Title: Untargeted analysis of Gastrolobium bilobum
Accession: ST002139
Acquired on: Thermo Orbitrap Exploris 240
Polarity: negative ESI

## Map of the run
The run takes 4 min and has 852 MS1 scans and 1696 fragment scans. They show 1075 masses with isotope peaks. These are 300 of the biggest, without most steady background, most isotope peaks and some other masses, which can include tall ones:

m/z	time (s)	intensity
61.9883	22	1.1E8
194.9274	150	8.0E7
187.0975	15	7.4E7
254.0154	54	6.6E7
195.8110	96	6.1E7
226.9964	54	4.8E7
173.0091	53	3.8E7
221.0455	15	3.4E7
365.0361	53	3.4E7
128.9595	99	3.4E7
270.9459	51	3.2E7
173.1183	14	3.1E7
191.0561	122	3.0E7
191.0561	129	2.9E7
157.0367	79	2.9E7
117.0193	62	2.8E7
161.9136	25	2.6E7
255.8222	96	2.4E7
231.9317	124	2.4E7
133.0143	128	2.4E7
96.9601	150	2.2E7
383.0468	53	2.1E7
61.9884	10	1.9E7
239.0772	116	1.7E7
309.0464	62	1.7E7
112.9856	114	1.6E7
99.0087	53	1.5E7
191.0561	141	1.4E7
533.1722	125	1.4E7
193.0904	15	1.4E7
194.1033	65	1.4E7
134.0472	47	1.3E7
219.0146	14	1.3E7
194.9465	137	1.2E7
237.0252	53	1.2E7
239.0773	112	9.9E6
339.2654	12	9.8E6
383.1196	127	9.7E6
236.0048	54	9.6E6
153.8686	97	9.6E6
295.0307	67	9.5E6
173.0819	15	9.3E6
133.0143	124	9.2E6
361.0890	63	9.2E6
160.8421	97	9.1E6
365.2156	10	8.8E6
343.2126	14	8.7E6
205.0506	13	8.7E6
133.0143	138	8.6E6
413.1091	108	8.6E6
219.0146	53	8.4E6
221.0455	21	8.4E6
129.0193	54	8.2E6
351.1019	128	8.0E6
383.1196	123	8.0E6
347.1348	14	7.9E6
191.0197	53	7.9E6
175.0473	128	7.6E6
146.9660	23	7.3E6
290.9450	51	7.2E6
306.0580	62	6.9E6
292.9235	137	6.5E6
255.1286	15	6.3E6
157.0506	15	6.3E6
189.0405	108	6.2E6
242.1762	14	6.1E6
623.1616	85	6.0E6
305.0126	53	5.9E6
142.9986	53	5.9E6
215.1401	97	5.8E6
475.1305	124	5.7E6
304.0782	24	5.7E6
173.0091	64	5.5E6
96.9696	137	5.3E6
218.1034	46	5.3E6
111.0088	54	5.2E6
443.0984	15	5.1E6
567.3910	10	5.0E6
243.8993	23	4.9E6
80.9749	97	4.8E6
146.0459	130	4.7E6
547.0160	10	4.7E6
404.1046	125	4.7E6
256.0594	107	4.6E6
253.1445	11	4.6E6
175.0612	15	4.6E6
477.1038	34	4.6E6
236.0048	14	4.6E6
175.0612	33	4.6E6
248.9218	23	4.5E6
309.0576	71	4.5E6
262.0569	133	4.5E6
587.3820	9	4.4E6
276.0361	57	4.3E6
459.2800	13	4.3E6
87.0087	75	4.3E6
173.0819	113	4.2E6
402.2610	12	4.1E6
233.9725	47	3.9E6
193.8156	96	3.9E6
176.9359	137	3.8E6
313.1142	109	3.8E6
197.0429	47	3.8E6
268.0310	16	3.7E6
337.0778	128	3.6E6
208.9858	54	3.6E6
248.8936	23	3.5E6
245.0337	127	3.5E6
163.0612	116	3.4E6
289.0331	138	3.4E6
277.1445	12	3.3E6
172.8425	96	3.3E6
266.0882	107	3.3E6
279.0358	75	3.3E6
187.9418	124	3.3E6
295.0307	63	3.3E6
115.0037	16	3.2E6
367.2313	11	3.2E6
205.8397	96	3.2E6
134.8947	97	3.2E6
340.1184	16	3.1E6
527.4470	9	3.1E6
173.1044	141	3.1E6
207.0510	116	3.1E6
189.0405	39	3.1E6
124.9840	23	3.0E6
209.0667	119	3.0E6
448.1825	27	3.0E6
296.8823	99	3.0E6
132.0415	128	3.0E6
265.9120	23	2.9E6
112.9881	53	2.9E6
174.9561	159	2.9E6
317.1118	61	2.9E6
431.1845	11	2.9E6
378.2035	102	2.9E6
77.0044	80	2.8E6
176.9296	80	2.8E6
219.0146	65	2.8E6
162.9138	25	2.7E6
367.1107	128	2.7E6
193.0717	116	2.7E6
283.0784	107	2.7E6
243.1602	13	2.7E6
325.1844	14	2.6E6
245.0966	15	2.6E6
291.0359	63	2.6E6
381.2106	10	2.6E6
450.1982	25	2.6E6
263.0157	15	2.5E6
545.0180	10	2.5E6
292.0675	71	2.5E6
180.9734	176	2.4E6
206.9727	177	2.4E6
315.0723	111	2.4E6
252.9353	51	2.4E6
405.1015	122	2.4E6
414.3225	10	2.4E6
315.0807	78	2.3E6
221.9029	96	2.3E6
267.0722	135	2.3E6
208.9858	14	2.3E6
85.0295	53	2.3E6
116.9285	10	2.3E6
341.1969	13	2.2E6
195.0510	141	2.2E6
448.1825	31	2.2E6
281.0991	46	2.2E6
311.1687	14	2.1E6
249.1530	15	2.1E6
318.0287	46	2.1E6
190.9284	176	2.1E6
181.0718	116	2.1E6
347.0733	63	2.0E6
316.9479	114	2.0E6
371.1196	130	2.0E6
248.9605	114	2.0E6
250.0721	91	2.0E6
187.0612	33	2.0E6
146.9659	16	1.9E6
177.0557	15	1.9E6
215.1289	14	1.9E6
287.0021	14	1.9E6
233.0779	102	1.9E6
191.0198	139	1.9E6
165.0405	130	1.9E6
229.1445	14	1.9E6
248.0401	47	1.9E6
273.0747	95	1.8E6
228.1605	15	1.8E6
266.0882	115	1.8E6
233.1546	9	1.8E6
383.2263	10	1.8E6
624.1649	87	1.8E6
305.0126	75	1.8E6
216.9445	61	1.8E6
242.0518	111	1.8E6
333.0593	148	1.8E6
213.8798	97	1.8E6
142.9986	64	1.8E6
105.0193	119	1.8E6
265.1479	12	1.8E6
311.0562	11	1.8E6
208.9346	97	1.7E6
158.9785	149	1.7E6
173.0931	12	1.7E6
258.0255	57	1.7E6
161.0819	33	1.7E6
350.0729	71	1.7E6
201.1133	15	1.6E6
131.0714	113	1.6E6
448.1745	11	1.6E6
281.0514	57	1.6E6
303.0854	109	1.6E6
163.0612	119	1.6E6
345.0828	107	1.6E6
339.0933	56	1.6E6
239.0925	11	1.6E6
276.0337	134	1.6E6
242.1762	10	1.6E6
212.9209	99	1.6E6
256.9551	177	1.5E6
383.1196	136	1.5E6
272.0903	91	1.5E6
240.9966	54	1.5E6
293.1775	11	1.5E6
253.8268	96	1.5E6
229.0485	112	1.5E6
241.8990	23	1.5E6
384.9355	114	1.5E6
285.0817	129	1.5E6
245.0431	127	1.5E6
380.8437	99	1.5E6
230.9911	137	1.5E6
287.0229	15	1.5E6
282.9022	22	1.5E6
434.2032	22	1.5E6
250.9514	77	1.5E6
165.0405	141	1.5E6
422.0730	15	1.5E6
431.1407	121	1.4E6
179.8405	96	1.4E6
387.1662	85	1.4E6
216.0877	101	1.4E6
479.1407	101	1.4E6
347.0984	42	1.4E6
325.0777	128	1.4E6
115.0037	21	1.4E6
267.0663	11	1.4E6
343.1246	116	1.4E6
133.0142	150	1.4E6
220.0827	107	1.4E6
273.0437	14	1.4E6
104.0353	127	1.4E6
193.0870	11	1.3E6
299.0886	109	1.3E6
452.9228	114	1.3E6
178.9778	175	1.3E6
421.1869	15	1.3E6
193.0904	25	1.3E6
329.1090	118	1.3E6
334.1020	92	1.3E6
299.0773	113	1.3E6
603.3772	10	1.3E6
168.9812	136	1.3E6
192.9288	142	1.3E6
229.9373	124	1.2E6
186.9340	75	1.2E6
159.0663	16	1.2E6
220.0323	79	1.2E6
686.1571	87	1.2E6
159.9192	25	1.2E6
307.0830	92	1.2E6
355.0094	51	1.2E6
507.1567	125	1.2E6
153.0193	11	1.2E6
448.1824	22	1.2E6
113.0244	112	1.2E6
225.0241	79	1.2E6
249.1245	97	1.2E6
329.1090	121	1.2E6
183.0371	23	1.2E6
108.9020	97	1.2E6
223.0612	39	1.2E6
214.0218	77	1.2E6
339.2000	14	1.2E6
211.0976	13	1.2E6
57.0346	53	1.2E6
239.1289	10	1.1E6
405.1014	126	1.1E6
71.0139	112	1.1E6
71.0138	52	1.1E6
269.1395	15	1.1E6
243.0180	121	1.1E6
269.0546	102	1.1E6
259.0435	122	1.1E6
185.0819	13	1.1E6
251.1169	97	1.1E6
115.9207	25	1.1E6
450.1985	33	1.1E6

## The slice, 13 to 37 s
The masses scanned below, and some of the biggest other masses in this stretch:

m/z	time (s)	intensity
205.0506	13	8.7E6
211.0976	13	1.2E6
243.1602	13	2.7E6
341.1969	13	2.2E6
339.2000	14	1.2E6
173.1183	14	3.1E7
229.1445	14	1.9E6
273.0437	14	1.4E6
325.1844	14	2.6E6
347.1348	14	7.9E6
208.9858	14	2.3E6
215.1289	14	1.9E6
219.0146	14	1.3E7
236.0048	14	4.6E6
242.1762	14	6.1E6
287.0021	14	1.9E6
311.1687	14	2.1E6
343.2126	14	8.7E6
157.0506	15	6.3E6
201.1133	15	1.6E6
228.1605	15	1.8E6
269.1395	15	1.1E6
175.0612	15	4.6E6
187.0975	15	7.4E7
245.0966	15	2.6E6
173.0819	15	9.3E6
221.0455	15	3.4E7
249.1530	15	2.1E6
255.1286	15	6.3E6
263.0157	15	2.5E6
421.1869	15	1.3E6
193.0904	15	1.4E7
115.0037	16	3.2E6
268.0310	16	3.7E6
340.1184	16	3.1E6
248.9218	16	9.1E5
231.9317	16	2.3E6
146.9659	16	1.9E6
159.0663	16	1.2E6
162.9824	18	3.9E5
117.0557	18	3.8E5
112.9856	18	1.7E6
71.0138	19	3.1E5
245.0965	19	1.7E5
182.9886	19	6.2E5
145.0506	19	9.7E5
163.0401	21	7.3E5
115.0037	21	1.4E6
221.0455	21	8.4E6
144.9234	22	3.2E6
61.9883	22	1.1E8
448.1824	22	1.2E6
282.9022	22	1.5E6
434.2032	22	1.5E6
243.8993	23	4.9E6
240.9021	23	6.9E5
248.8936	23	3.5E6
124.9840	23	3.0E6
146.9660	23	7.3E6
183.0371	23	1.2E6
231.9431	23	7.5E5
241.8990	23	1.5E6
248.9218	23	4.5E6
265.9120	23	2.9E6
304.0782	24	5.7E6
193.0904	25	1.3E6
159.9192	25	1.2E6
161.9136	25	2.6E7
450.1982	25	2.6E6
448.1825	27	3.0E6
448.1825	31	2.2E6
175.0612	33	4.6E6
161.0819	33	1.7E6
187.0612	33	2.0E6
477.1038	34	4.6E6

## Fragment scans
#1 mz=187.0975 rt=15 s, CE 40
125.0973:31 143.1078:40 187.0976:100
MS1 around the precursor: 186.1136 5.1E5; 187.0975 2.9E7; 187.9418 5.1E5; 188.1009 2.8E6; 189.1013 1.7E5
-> C9H15O4-; most likely C9H16O4 as [M-H]-. No structure assigned. (p = 0.90).
Annotated peaks: m/z 187.0976 C9H15O4- precursor | m/z 143.1078 C8H15O2- | m/z 125.0973 C8H13O-

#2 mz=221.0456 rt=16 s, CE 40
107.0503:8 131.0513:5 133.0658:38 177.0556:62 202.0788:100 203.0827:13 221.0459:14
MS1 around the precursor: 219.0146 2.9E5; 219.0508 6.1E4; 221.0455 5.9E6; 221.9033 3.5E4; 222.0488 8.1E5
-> C11H9O5-; most likely C11H10O5 as [M-H]-. No structure assigned.

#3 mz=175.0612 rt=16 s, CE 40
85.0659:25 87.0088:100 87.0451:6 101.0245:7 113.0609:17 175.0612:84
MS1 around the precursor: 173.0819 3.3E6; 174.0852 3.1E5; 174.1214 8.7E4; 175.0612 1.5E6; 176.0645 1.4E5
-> C7H11O5-; most likely C7H12O5 as [M-H]-. No structure assigned. (p = 0.99).
Possible structures for C7H12O5 [M-H]- (probability): 3-ethyl-2-hydroxy-2-methylbutanedioic acid, CCC(C(=O)O)C(C)(O)C(=O)O, p=0.24 | 4,5-dihydroxy-2-oxoheptanoic acid, CCC(O)C(O)CC(=O)C(=O)O, p=0.10 | 2-hydroxy-2,3,3-trimethylbutanedioic acid, CC(C)(C(=O)O)C(C)(O)C(=O)O, p=0.07 | 2-Isopropylmalic acid, CC(C)C(O)(CC(=O)O)C(=O)O, p=0.04 | other, p=0.55
Annotated peaks: m/z 175.0612 C7H11O5- precursor | m/z 113.0609 C6H9O2- | m/z 101.0245 C4H5O3- | m/z 87.0451 C4H7O2- | m/z 87.0088 C3H3O3- | m/z 85.0659 C5H9O-

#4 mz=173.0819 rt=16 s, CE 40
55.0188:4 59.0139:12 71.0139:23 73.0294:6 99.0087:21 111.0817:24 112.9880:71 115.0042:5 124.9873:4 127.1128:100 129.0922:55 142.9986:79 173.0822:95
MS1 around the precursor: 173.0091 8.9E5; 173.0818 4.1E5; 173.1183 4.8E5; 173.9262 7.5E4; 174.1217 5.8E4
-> C8H13O4-; most likely C8H14O4 as [M-H]-. No structure assigned. The spectrum may be mixed.

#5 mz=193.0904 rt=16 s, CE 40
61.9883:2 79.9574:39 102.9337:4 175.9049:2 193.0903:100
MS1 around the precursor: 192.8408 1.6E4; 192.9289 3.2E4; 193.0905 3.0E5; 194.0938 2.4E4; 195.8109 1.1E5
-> Best ion formula, uncertain: C8H17O3S-. (p = 0.54). Class: Organic sulfonic acids and derivatives.
Possible structures for C8H18O3S [M-H]- (probability): octane-1-sulfonic acid, CCCCCCCCS(=O)(=O)O, p=0.29 | other, p=0.71

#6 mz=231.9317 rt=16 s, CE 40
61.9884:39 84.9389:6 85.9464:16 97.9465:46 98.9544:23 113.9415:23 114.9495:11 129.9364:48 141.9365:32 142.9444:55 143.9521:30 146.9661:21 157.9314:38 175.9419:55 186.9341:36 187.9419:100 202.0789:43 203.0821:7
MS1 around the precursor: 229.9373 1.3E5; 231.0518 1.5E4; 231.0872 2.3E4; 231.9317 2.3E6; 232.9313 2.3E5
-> Reads as inorganic or metal-containing ion. (p = 0.80)

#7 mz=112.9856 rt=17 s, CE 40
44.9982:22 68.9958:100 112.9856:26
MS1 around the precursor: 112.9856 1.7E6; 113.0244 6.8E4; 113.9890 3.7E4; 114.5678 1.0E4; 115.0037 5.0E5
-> The ion is C2F3O2-. (p = 1.00). Class: Carboxylic acids and derivatives. May be an in-source fragment.
Annotated peaks: m/z 112.9856 C2F3O2- precursor | m/z 68.9958 CF3-

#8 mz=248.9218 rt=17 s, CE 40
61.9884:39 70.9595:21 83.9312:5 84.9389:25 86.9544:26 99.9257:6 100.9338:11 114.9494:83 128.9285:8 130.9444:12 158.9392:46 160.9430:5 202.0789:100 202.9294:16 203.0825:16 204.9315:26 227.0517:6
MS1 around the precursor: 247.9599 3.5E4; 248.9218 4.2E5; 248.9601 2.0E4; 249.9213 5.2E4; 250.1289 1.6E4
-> Reads as inorganic or metal-containing ion. (p = 0.80)

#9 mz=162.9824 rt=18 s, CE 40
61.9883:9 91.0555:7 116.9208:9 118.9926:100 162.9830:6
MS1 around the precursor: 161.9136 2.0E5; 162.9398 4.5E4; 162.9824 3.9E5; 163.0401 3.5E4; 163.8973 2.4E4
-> [M-H]- of C3HF5O2, probably PFPrA, O=C(O)C(F)(F)C(F)(F)F. (p = 0.76).
Possible structures for C3HF5O2 [M-H]- (probability): PFPrA, O=C(O)C(F)(F)C(F)(F)F, p=0.76 | other, p=0.24
Annotated peaks: m/z 162.9830 C3F5O2- precursor | m/z 118.9926 C2F5-

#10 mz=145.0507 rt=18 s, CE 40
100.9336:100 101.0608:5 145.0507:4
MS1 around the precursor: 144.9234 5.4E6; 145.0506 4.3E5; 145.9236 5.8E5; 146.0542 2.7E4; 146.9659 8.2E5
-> Best ion formula, uncertain: C6H9O4-. Another ion of the same compound would help confirm this. Much of the strong signal is not assigned to this ion. The spectrum may be mixed.

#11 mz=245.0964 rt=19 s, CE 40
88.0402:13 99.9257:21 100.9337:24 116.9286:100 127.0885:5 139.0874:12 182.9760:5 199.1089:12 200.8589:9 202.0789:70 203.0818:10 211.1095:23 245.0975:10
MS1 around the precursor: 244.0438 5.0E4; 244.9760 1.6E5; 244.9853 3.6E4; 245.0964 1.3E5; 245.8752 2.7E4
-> Fragments with one fitting formula: 139.0874 C7H11N2O-, 88.0402 C3H6NO2-. No confident formula. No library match. The spectrum may be mixed.

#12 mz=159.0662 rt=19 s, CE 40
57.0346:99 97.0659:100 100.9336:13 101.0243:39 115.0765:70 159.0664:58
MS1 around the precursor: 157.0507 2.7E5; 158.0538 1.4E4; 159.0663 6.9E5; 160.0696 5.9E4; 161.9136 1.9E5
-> The ion is C7H11O4-. (p = 1.00).
Annotated peaks: m/z 159.0664 C7H11O4- precursor | m/z 115.0765 C6H11O2- | m/z 101.0243 C4H5O3- | m/z 97.0659 C6H9O- | m/z 57.0346 C3H5O-

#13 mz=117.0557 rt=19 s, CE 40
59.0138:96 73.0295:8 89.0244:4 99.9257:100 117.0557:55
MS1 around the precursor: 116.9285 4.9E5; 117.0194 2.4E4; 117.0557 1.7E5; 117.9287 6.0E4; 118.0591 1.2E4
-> Tentatively 3-hydroxyisovaleric acid, CC(C)(O)CC(=O)O (C5H10O3, [M-H]-). The spectrum may be mixed.

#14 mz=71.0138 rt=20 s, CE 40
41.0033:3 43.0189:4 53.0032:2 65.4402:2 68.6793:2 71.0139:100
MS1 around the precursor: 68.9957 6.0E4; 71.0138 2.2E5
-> C3H3O2-; most likely C3H4O2 as [M-H]-. No structure assigned. (p = 0.98).
Possible structures for C3H4O2 [M-H]- (probability): Acrylic acid, C=CC(=O)O, p=0.11 | 3-methyloxiren-2-ol, CC1=C(O)O1, p=0.11 | cycloprop-2-ene-1,2-diol, OC1=CC1O, p=0.11 | 2-Hydroxyprop-2-enal, C=C(O)C=O, p=0.05 | other, p=0.62
Annotated peaks: m/z 71.0139 C3H3O2- precursor | m/z 53.0032 C3HO- | m/z 43.0189 C2H3O- | m/z 41.0033 C2HO-

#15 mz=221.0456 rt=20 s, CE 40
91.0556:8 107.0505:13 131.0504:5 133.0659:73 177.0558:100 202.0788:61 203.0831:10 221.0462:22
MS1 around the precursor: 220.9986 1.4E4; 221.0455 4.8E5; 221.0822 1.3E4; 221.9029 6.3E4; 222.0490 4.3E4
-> C11H9O5-; most likely C11H10O5 as [M-H]-. No structure assigned. A better scan would help confirm this. (p = 0.79).
Possible structures for C11H10O5 [M-H]- (probability): Ochratoxin beta, CC1Cc2ccc(C(=O)O)c(O)c2C(=O)O1, p=0.12 | CC1Cc2c(C(=O)O)ccc(O)c2C(=O)O1, p=0.10 | Sphagnum acid, O=C(O)C=C(CC(=O)O)c1ccc(O)cc1, p=0.07 | 4-(furan-2-ylmethylidene)-3-methylpent-2-enedioic acid, CC(=CC(=O)O)C(=Cc1ccco1)C(=O)O, p=0.03 | other, p=0.68
Annotated peaks: m/z 221.0462 C11H9O5- precursor | m/z 177.0558 C10H9O3- | m/z 133.0659 C9H9O- | m/z 131.0504 C9H7O- | m/z 107.0505 C7H7O- | m/z 91.0556 C7H7-

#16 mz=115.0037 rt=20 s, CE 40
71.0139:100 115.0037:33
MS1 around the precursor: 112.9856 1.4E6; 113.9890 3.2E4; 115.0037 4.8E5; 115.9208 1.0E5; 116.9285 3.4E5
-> The ion is C4H3O4-. A better scan would help confirm this. (p = 0.98).
Annotated peaks: m/z 115.0037 C4H3O4- precursor | m/z 71.0139 C3H3O2-

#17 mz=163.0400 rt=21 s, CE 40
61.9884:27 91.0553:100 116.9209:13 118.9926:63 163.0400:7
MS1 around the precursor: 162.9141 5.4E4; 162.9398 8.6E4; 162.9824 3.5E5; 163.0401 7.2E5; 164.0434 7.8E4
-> The ion is C9H7O3-. Much of the strong signal is not assigned to this ion.

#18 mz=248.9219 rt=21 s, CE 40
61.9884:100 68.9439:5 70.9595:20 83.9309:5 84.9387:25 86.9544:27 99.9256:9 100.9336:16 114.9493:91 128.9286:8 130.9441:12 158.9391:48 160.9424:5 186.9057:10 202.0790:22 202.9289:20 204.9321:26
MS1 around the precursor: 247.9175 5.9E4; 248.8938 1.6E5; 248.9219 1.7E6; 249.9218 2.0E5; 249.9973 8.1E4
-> Reads as inorganic or metal-containing ion. (p = 0.80)

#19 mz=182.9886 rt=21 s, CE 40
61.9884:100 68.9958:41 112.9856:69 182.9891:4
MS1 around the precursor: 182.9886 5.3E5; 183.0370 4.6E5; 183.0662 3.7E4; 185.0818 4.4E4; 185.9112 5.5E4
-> The ion is C3HF6O2-. (p = 0.99). Class: Organooxygen compounds.
Annotated peaks: m/z 182.9891 C3HF6O2- precursor | m/z 112.9856 C2F3O2- | m/z 68.9958 CF3-

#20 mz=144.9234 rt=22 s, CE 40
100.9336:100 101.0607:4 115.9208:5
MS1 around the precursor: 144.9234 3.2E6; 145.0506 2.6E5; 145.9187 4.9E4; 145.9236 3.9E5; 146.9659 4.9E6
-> Reads as inorganic or metal-containing ion. (p = 0.80)

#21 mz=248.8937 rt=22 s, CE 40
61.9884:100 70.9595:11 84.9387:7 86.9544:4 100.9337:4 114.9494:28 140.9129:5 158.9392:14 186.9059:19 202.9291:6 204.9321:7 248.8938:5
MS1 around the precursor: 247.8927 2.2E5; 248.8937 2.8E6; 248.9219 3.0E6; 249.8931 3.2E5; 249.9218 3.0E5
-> Reads as inorganic or metal-containing ion. (p = 0.80) The spectrum may be mixed.

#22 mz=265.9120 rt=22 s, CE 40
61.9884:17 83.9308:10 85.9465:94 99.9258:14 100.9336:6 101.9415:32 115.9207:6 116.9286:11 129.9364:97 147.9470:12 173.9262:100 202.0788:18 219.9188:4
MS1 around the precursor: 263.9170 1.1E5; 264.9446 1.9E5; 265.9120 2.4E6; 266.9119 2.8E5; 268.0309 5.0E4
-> Reads as inorganic or metal-containing ion. (p = 0.80)

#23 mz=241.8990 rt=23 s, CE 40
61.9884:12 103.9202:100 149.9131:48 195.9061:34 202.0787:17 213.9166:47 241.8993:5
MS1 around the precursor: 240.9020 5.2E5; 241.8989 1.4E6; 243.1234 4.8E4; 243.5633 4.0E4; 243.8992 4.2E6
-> Reads as inorganic or metal-containing ion. (p = 0.80)

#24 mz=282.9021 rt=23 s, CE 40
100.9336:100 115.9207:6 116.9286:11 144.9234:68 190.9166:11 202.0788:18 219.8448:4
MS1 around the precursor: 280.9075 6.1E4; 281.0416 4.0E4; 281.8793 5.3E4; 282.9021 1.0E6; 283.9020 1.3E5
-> Reads as inorganic or metal-containing ion. (p = 0.80)

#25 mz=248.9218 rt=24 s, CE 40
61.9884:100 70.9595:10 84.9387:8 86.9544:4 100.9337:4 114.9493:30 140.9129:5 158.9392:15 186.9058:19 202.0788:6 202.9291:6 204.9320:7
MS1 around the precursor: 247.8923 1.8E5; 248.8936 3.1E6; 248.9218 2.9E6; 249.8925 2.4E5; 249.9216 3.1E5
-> Reads as inorganic or metal-containing ion. (p = 0.80) The spectrum may be mixed.

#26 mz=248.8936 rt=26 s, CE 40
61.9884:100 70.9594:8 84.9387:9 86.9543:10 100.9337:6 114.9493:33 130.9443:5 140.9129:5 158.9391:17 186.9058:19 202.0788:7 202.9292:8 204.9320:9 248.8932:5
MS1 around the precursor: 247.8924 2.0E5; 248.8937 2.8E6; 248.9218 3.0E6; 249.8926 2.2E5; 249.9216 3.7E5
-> Reads as inorganic or metal-containing ion. (p = 0.80) The spectrum may be mixed.

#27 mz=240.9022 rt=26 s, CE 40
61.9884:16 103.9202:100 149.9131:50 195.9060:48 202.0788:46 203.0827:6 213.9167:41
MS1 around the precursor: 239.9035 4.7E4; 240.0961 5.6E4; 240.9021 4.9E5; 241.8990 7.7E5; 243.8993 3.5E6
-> Reads as inorganic or metal-containing ion. (p = 0.80)

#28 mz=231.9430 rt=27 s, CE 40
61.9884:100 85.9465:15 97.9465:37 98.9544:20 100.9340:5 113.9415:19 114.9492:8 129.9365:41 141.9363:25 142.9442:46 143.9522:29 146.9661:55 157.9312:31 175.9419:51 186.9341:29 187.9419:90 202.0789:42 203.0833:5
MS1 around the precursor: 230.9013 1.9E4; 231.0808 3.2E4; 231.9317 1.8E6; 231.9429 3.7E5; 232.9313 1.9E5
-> Reads as inorganic or metal-containing ion. (p = 0.80) The spectrum may be mixed.

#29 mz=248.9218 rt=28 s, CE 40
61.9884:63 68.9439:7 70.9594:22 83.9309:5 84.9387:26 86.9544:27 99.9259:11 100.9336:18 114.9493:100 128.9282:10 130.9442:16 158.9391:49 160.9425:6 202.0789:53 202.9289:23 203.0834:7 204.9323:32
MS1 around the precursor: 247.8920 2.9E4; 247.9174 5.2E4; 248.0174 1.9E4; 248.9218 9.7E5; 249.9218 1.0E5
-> Reads as inorganic or metal-containing ion. (p = 0.80)

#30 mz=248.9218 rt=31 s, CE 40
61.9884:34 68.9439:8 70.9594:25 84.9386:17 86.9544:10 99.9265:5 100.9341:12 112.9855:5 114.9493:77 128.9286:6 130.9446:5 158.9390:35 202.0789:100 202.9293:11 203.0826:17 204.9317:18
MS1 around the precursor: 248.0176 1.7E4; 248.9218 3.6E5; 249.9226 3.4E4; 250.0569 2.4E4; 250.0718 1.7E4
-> Reads as inorganic or metal-containing ion. (p = 0.80)

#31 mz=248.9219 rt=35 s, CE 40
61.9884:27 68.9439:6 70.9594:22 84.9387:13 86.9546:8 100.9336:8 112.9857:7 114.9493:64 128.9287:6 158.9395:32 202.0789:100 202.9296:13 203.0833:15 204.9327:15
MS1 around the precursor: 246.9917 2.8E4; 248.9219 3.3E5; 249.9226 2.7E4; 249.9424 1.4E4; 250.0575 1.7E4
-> Reads as inorganic or metal-containing ion. (p = 0.80)

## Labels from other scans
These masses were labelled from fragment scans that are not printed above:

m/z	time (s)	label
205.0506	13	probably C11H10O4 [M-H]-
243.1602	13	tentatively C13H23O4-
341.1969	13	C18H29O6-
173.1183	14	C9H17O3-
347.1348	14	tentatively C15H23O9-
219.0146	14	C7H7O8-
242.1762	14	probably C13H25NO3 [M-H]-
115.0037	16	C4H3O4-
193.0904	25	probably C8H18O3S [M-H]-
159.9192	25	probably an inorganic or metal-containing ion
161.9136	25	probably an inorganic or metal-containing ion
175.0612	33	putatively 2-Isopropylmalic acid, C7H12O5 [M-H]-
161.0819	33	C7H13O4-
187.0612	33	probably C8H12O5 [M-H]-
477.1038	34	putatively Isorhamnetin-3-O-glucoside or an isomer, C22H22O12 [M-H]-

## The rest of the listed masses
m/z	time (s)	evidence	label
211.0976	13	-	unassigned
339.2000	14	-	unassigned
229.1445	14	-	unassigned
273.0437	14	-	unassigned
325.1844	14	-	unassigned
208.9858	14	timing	probably [M+Cl]- of the molecule that gives 219.0146 (C6H6O6)
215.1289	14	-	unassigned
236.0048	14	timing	probably [M+NO3]- of the molecule that gives 219.0146 (C6H6O6)
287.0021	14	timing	probably [M+HCOO+HCOONa]- of the molecule that gives 219.0146 (C6H6O6)
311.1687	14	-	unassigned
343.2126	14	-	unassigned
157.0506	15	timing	probably [M-H-H2O]- of the molecule that gives 175.0612 (C7H12O5)
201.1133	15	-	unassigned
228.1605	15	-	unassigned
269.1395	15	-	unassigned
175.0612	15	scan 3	probably C7H12O5 [M-H]-
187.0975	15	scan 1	probably C9H16O4 [M-H]-
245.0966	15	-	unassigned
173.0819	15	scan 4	probably C8H14O4 [M-H]- (the spectrum may be mixed)
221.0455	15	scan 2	probably C11H10O5 [M-H]-
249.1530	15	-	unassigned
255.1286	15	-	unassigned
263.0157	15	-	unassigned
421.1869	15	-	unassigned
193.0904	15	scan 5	tentatively C8H17O3S-
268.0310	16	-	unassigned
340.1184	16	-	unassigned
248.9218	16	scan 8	probably an inorganic or metal-containing ion
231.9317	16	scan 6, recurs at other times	probably an inorganic or metal-containing ion (perhaps background, or a peak's tail)
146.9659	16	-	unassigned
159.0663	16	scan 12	C7H11O4-
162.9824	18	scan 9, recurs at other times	likely PFPrA, C3HF5O2 [M-H]- (perhaps background, or a peak's tail)
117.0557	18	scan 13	tentatively 3-hydroxyisovaleric acid, C5H10O3 [M-H]- (the spectrum may be mixed)
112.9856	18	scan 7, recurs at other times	C2F3O2- (perhaps background, or a peak's tail)
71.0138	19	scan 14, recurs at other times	probably C3H4O2 [M-H]- (perhaps background, or a peak's tail)
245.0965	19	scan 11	unassigned
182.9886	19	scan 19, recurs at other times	C3HF6O2- (perhaps background, or a peak's tail)
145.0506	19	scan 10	tentatively C6H9O4- (the spectrum may be mixed)
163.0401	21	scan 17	probably C9H7O3- (the spectrum may be mixed)
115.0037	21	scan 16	probably C4H3O4-
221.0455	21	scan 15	probably C11H10O5 [M-H]-
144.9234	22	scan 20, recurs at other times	probably an inorganic or metal-containing ion (perhaps background, or a peak's tail)
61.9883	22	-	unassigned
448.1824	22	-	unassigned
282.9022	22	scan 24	probably an inorganic or metal-containing ion
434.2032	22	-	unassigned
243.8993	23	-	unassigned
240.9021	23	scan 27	probably an inorganic or metal-containing ion
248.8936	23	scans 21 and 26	probably an inorganic or metal-containing ion
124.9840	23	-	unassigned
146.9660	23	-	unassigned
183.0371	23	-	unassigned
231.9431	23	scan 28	probably an inorganic or metal-containing ion
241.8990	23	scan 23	probably an inorganic or metal-containing ion
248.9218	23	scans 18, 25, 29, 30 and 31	probably an inorganic or metal-containing ion
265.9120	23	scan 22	probably an inorganic or metal-containing ion
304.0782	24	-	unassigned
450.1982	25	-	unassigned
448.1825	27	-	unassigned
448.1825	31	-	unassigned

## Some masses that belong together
- At 14 s, 4 masses probably come from one molecule, C6H6O6: 219.0146 [M+HCOO]-, 208.9858 [M+Cl]-, 236.0048 [M+NO3]- and 287.0021 [M+HCOO+HCOONa]-.
- At 15 s, 2 masses probably come from one molecule, C7H12O5: 175.0612 [M-H]- and 157.0506 [M-H-H2O]-.